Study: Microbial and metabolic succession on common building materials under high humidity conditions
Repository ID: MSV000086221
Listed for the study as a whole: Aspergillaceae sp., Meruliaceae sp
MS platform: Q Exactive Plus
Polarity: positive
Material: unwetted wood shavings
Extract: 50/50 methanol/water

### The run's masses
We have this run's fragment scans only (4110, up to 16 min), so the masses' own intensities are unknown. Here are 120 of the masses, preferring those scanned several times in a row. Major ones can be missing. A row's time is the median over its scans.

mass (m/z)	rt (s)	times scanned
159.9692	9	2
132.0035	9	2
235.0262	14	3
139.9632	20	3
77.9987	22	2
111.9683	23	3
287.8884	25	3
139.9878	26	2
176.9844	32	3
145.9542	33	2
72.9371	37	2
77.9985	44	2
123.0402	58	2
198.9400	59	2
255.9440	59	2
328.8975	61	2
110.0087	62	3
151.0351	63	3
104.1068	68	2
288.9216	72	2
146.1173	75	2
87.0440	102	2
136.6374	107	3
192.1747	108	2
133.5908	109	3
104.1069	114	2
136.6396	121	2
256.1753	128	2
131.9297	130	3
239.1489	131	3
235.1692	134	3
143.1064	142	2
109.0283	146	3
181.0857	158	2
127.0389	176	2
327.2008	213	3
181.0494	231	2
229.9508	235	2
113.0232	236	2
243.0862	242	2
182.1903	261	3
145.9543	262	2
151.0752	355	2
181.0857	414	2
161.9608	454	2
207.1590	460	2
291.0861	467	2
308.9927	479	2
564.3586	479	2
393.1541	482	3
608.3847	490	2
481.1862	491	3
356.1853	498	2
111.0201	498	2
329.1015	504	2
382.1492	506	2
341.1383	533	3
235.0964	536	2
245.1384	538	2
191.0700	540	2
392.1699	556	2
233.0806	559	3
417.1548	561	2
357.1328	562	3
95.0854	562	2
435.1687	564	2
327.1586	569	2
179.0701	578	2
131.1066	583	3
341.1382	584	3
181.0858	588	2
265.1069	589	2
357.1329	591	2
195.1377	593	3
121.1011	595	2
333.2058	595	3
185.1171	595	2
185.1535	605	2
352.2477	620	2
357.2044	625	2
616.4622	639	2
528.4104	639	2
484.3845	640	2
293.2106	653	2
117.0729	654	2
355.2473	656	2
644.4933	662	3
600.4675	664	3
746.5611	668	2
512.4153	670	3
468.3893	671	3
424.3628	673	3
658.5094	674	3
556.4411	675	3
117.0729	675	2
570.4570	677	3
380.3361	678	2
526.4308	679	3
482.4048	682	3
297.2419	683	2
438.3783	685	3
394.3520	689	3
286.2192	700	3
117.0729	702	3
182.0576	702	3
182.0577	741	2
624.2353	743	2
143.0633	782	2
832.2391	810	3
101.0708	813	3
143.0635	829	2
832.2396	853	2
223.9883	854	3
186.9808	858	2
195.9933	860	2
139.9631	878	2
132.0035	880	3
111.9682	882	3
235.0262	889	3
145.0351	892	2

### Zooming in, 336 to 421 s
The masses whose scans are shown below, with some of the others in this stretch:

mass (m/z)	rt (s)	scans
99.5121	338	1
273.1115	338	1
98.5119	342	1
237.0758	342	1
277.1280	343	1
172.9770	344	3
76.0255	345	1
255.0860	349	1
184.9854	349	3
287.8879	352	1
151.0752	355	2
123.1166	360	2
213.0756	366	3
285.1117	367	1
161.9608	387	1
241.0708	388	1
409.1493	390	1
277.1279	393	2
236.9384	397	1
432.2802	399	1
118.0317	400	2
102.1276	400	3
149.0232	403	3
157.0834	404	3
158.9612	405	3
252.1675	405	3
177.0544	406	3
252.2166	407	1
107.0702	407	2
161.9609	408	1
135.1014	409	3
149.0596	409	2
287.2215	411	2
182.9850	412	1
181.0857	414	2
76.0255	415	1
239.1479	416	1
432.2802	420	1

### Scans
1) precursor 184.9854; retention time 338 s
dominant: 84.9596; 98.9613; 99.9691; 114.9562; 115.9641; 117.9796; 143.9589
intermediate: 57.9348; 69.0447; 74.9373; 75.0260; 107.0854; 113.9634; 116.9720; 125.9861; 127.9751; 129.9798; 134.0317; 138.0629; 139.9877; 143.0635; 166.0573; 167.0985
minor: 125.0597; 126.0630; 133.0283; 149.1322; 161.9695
Likely inorganic or metal-containing ion.

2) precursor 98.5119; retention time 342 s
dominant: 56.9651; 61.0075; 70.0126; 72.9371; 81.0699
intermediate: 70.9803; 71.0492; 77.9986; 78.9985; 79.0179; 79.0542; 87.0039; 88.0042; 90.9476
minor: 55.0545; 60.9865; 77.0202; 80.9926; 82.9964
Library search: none. No confident formula.

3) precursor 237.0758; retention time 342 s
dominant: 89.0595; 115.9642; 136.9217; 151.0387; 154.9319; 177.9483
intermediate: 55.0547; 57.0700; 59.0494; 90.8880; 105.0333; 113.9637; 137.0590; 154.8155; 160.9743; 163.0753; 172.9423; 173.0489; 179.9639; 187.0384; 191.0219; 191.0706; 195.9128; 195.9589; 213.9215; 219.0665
Tentative composition C12H13O5+. Much of the strong signal is not assigned to this ion.

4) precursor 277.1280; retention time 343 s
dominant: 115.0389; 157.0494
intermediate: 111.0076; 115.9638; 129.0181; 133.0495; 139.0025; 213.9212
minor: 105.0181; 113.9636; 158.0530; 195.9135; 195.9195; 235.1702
[M+H]+ of C12H20O7, probably Triethyl citrate, CCOC(=O)CC(O)(CC(=O)OCC)C(=O)OCC. Class: Carboxylic acids and derivatives.
Annotated peaks:
  105.0181 C3H5O4+
  111.0076 C5H3O3+
  115.0389 C5H7O3+
  129.0181 C5H5O4+
  133.0495 C5H9O4+
  157.0494 C7H9O4+
Candidates for C12H20O7 [M+H]+, with the chance of each:
  75% Triethyl citrate, CCOC(=O)CC(O)(CC(=O)OCC)C(=O)OCC
  25% something else

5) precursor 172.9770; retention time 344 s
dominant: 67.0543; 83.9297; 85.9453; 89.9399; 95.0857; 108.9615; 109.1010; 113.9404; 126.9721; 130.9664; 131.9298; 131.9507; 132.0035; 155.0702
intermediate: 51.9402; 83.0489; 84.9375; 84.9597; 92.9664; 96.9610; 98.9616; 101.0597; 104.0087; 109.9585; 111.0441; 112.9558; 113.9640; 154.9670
Probably not a sample metabolite as such: iron adduct ion, FeC4H7NO3+.

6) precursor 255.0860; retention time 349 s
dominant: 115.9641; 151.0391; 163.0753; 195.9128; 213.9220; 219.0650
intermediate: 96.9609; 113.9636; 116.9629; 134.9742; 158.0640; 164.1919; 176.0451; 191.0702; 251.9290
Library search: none. No confident formula. Precursor loses 2 H2O to 219.0650, CH2O2 + H2O to 191.0702.

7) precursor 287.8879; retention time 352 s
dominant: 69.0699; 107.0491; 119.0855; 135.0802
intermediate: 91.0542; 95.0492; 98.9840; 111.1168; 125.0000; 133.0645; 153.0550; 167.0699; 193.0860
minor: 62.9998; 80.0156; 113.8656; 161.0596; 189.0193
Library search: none. No confident formula. Low-mass fragments fit 69.0699 C5H9+.

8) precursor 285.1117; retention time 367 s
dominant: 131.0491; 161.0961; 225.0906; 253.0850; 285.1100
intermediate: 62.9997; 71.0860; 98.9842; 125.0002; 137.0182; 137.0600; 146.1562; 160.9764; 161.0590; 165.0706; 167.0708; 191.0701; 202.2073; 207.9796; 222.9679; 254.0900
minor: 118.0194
Composition C17H17O4+; not identified further.
Annotated peaks:
  71.0860 C5H11+
  131.0491 C9H7O+
  137.0600 C8H9O2+
  161.0590 C10H9O2+
  161.0961 C11H13O+
  165.0706 C13H9+
  167.0708 C9H11O3+
  191.0701 C11H11O3+ (C6H6O lost)
  225.0906 C15H13O2+ (C2H4O2 lost)
  253.0850 C16H13O3+ (CH4O lost)
  285.1100 C17H17O4+ precursor

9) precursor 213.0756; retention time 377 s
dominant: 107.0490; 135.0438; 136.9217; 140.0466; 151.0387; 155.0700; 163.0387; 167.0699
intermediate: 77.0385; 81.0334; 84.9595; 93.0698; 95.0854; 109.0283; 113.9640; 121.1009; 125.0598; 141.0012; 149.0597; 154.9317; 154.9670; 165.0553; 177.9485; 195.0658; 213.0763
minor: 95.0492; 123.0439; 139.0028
Ion C10H13O5+, likely [M+H]+ of C10H12O5; structure open.
Annotated peaks:
  77.0385 C6H5+
  81.0334 C5H5O+
  93.0698 C7H9+
  95.0492 C6H7O+
  95.0854 C7H11+
  107.0490 C7H7O+
  109.0283 C6H5O2+
  123.0439 C7H7O2+ (C3H6O3 lost)
  125.0598 C7H9O2+ (C3H4O3 lost)
  135.0438 C8H7O2+ (C2H6O3 lost)
  140.0466 C7H8O3+•
  149.0597 C9H9O2+ (CH2O2 + H2O lost)
  151.0387 C8H7O3+ (C2H6O2 lost)
  155.0700 C8H11O3+ (C2H2O2 lost)
  163.0387 C9H7O3+
  165.0553 C9H9O3+ (CH4O2 lost)
  167.0699 C9H11O3+ (CH2O2 lost)
  195.0658 C10H11O4+ (H2O lost)
  213.0763 C10H13O5+ precursor
Candidates for C10H12O5 [M+H]+, with the chance of each:
  34% Danielone, COc1cc(C(=O)CO)cc(OC)c1O
  66% something else

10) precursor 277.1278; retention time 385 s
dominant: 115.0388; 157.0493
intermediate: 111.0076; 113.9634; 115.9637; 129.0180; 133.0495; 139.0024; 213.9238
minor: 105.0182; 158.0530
Triethyl citrate, C12H20O7, [M+H]+, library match (level 2). SMILES CCOC(=O)CC(O)(CC(=O)OCC)C(=O)OCC.
Annotated peaks:
  105.0182 C3H5O4+
  111.0076 C5H3O3+
  115.0388 C5H7O3+
  129.0180 C5H5O4+
  133.0495 C5H9O4+
  157.0493 C7H9O4+

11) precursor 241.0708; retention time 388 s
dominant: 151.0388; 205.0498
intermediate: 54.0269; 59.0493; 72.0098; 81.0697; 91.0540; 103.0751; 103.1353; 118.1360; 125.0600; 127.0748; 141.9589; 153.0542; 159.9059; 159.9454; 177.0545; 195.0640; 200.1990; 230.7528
Ion C11H13O6+, likely [M+H]+ of C11H12O6; structure open.
Annotated peaks:
  59.0493 C3H7O+
  81.0697 C6H9+
  91.0540 C7H7+
  125.0600 C7H9O2+
  127.0748 C7H11O2+
  151.0388 C8H7O3+ (C3H6O3 lost)
  153.0542 C8H9O3+ (C3H4O3 lost)
  177.0545 C10H9O3+ (CH2O2 + H2O lost)
  195.0640 C10H11O4+ (CH2O2 lost)
  205.0498 C11H9O4+ (2 H2O lost)

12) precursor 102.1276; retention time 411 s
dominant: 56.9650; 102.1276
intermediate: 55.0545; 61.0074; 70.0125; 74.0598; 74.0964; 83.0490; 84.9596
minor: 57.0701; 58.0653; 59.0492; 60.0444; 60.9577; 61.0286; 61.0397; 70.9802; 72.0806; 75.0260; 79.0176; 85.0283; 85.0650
Composition C6H16N+; not identified further.

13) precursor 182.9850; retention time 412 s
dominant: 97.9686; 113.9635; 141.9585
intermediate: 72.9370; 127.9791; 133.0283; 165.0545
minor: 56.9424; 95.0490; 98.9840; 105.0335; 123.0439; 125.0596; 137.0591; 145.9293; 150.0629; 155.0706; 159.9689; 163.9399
Likely inorganic or metal-containing ion.

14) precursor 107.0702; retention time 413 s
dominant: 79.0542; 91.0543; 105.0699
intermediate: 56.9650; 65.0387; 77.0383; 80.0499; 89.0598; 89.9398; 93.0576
Composition C4H11O3+; not identified further. Much of the strong signal is not assigned to this ion.

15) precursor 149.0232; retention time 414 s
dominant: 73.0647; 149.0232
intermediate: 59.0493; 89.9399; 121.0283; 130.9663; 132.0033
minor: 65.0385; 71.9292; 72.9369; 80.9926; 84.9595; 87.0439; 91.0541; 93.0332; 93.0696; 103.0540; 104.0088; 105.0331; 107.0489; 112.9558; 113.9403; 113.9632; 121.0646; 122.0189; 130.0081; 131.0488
Tentative composition C8H5O3+. May be an in-source fragment.

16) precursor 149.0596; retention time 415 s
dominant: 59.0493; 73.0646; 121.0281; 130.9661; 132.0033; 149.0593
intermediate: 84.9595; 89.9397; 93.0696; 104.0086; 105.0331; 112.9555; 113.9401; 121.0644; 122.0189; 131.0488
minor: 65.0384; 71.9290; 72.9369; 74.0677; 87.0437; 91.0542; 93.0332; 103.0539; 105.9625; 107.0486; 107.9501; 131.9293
Composition C9H9O2+; not identified further.

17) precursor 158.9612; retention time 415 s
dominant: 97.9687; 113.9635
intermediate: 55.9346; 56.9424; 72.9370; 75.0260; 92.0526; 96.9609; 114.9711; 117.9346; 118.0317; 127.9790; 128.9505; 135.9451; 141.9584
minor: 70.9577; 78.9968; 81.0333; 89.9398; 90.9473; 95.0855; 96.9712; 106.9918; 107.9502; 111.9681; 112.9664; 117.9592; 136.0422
Likely inorganic or metal-containing ion.

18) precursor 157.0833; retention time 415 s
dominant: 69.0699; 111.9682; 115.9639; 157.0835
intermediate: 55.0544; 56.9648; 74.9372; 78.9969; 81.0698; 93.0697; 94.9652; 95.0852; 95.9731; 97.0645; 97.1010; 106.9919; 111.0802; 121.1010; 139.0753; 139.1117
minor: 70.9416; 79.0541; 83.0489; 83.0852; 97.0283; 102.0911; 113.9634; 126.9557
Tentative composition C6H14NaO3+. Another ion of the same compound would help confirm this. Much of the strong signal is not assigned to this ion.

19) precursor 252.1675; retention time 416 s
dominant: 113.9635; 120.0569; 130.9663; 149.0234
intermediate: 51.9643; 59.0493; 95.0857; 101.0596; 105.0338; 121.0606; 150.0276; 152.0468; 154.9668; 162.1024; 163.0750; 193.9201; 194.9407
Tentative composition C15H23O3+. What was isolated is the M+1 isotope of that ion.

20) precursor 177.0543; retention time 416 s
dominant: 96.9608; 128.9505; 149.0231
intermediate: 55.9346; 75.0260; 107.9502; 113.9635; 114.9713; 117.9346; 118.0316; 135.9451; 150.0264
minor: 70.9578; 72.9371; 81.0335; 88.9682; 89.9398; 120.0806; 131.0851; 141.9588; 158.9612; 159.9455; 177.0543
Tentatively Monoethyl phthalate, CCOC(=O)c1ccccc1C(=O)O (C10H10O4, [M+H-H2O]+).
Annotated peaks:
  149.0231 C8H5O3+ (C2H4 lost)
  177.0543 C10H9O3+ precursor
Candidates for C10H10O4 [M+H-H2O]+, with the chance of each:
  52% Monoethyl phthalate, CCOC(=O)c1ccccc1C(=O)O
  48% something else

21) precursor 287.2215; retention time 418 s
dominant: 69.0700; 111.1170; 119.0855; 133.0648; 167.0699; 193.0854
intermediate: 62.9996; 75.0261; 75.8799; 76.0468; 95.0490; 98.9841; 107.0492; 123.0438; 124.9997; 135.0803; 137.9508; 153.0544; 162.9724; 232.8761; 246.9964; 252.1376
[M+H]+ of C16H30O4; a weak lead is 2,2,4-Trimethyl-1,3-pentadienol diisobutyrate, CC(C)C(=O)OCC(C)(C)C(OC(=O)C(C)C)C(C)C or something close to it.
Annotated peaks:
  69.0700 C5H9+
  95.0490 C6H7O+
  107.0492 C7H7O+
  111.1170 C8H15+
  119.0855 C9H11+
  123.0438 C7H7O2+
  133.0648 C9H9O+
  135.0803 C9H11O+
Candidates for C16H30O4 [M+H]+, with the chance of each:
  35% 2,2,4-Trimethyl-1,3-pentadienol diisobutyrate, CC(C)C(=O)OCC(C)(C)C(OC(=O)C(C)C)C(C)C
  65% something else

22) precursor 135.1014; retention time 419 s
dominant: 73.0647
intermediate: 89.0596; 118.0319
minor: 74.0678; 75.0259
[M+H]+ of C6H14O3, probably 2-(2-Ethoxyethoxy)ethanol, CCOCCOCCO. Class: Organooxygen compounds.
Annotated peaks:
  73.0647 C4H9O+ (piece *CCOCC)
  89.0596 C4H9O2+ (C2H6O lost)
Candidates for C6H14O3 [M+H]+, with the chance of each:
  80% 2-(2-Ethoxyethoxy)ethanol, CCOCCOCCO
  20% something else

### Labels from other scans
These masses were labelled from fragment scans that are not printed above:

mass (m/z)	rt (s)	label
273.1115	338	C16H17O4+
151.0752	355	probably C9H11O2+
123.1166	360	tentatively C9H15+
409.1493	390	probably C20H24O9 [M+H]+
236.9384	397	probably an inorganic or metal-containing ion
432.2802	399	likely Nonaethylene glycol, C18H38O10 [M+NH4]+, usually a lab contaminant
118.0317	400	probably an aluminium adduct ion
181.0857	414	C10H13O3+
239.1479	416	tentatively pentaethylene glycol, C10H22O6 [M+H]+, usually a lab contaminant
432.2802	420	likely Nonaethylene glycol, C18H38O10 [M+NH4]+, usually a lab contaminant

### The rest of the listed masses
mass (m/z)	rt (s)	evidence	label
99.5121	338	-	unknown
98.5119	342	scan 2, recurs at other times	unknown (perhaps background, or a peak's tail)
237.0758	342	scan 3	tentatively C12H13O5+ (the spectrum may be mixed)
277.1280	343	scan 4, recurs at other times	likely Triethyl citrate, C12H20O7 [M+H]+, usually a lab contaminant (perhaps background, or a peak's tail)
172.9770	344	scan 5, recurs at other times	probably an iron adduct ion (perhaps background, or a peak's tail)
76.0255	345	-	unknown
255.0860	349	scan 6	unknown
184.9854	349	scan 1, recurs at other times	probably an inorganic or metal-containing ion (perhaps background, or a peak's tail)
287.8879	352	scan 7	unknown
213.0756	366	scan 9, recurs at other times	probably C10H12O5 [M+H]+ (perhaps background, or a peak's tail)
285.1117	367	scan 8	C17H17O4+
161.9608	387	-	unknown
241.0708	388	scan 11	probably C11H12O6 [M+H]+
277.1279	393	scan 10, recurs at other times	putatively Triethyl citrate, C12H20O7 [M+H]+, usually a lab contaminant (perhaps background, or a peak's tail)
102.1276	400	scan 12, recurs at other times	probably C6H16N+ (perhaps background, or a peak's tail)
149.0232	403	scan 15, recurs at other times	tentatively C8H5O3+ (perhaps background, or a peak's tail)
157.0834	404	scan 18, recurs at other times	tentatively C6H14NaO3+ (the spectrum may be mixed) (perhaps background, or a peak's tail)
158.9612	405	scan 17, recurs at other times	probably an inorganic or metal-containing ion (perhaps background, or a peak's tail)
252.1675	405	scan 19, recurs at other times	perhaps an isotope peak of C15H23O3+ (perhaps background, or a peak's tail)
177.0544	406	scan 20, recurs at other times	tentatively Monoethyl phthalate, C10H10O4 [M+H-H2O]+, usually a lab contaminant (perhaps background, or a peak's tail)
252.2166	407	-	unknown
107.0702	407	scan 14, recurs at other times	probably C4H11O3+ (the spectrum may be mixed) (perhaps background, or a peak's tail)
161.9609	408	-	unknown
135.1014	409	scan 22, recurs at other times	likely 2-(2-Ethoxyethoxy)ethanol, C6H14O3 [M+H]+, usually a lab contaminant (perhaps background, or a peak's tail)
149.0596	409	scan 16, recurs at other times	probably C9H9O2+ (perhaps background, or a peak's tail)
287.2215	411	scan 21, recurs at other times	tentatively 2,2,4-Trimethyl-1,3-pentadienol diisobutyrate or an isomer, C16H30O4 [M+H]+, usually a lab contaminant (perhaps background, or a peak's tail)
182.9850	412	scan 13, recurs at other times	probably an inorganic or metal-containing ion (perhaps background, or a peak's tail)
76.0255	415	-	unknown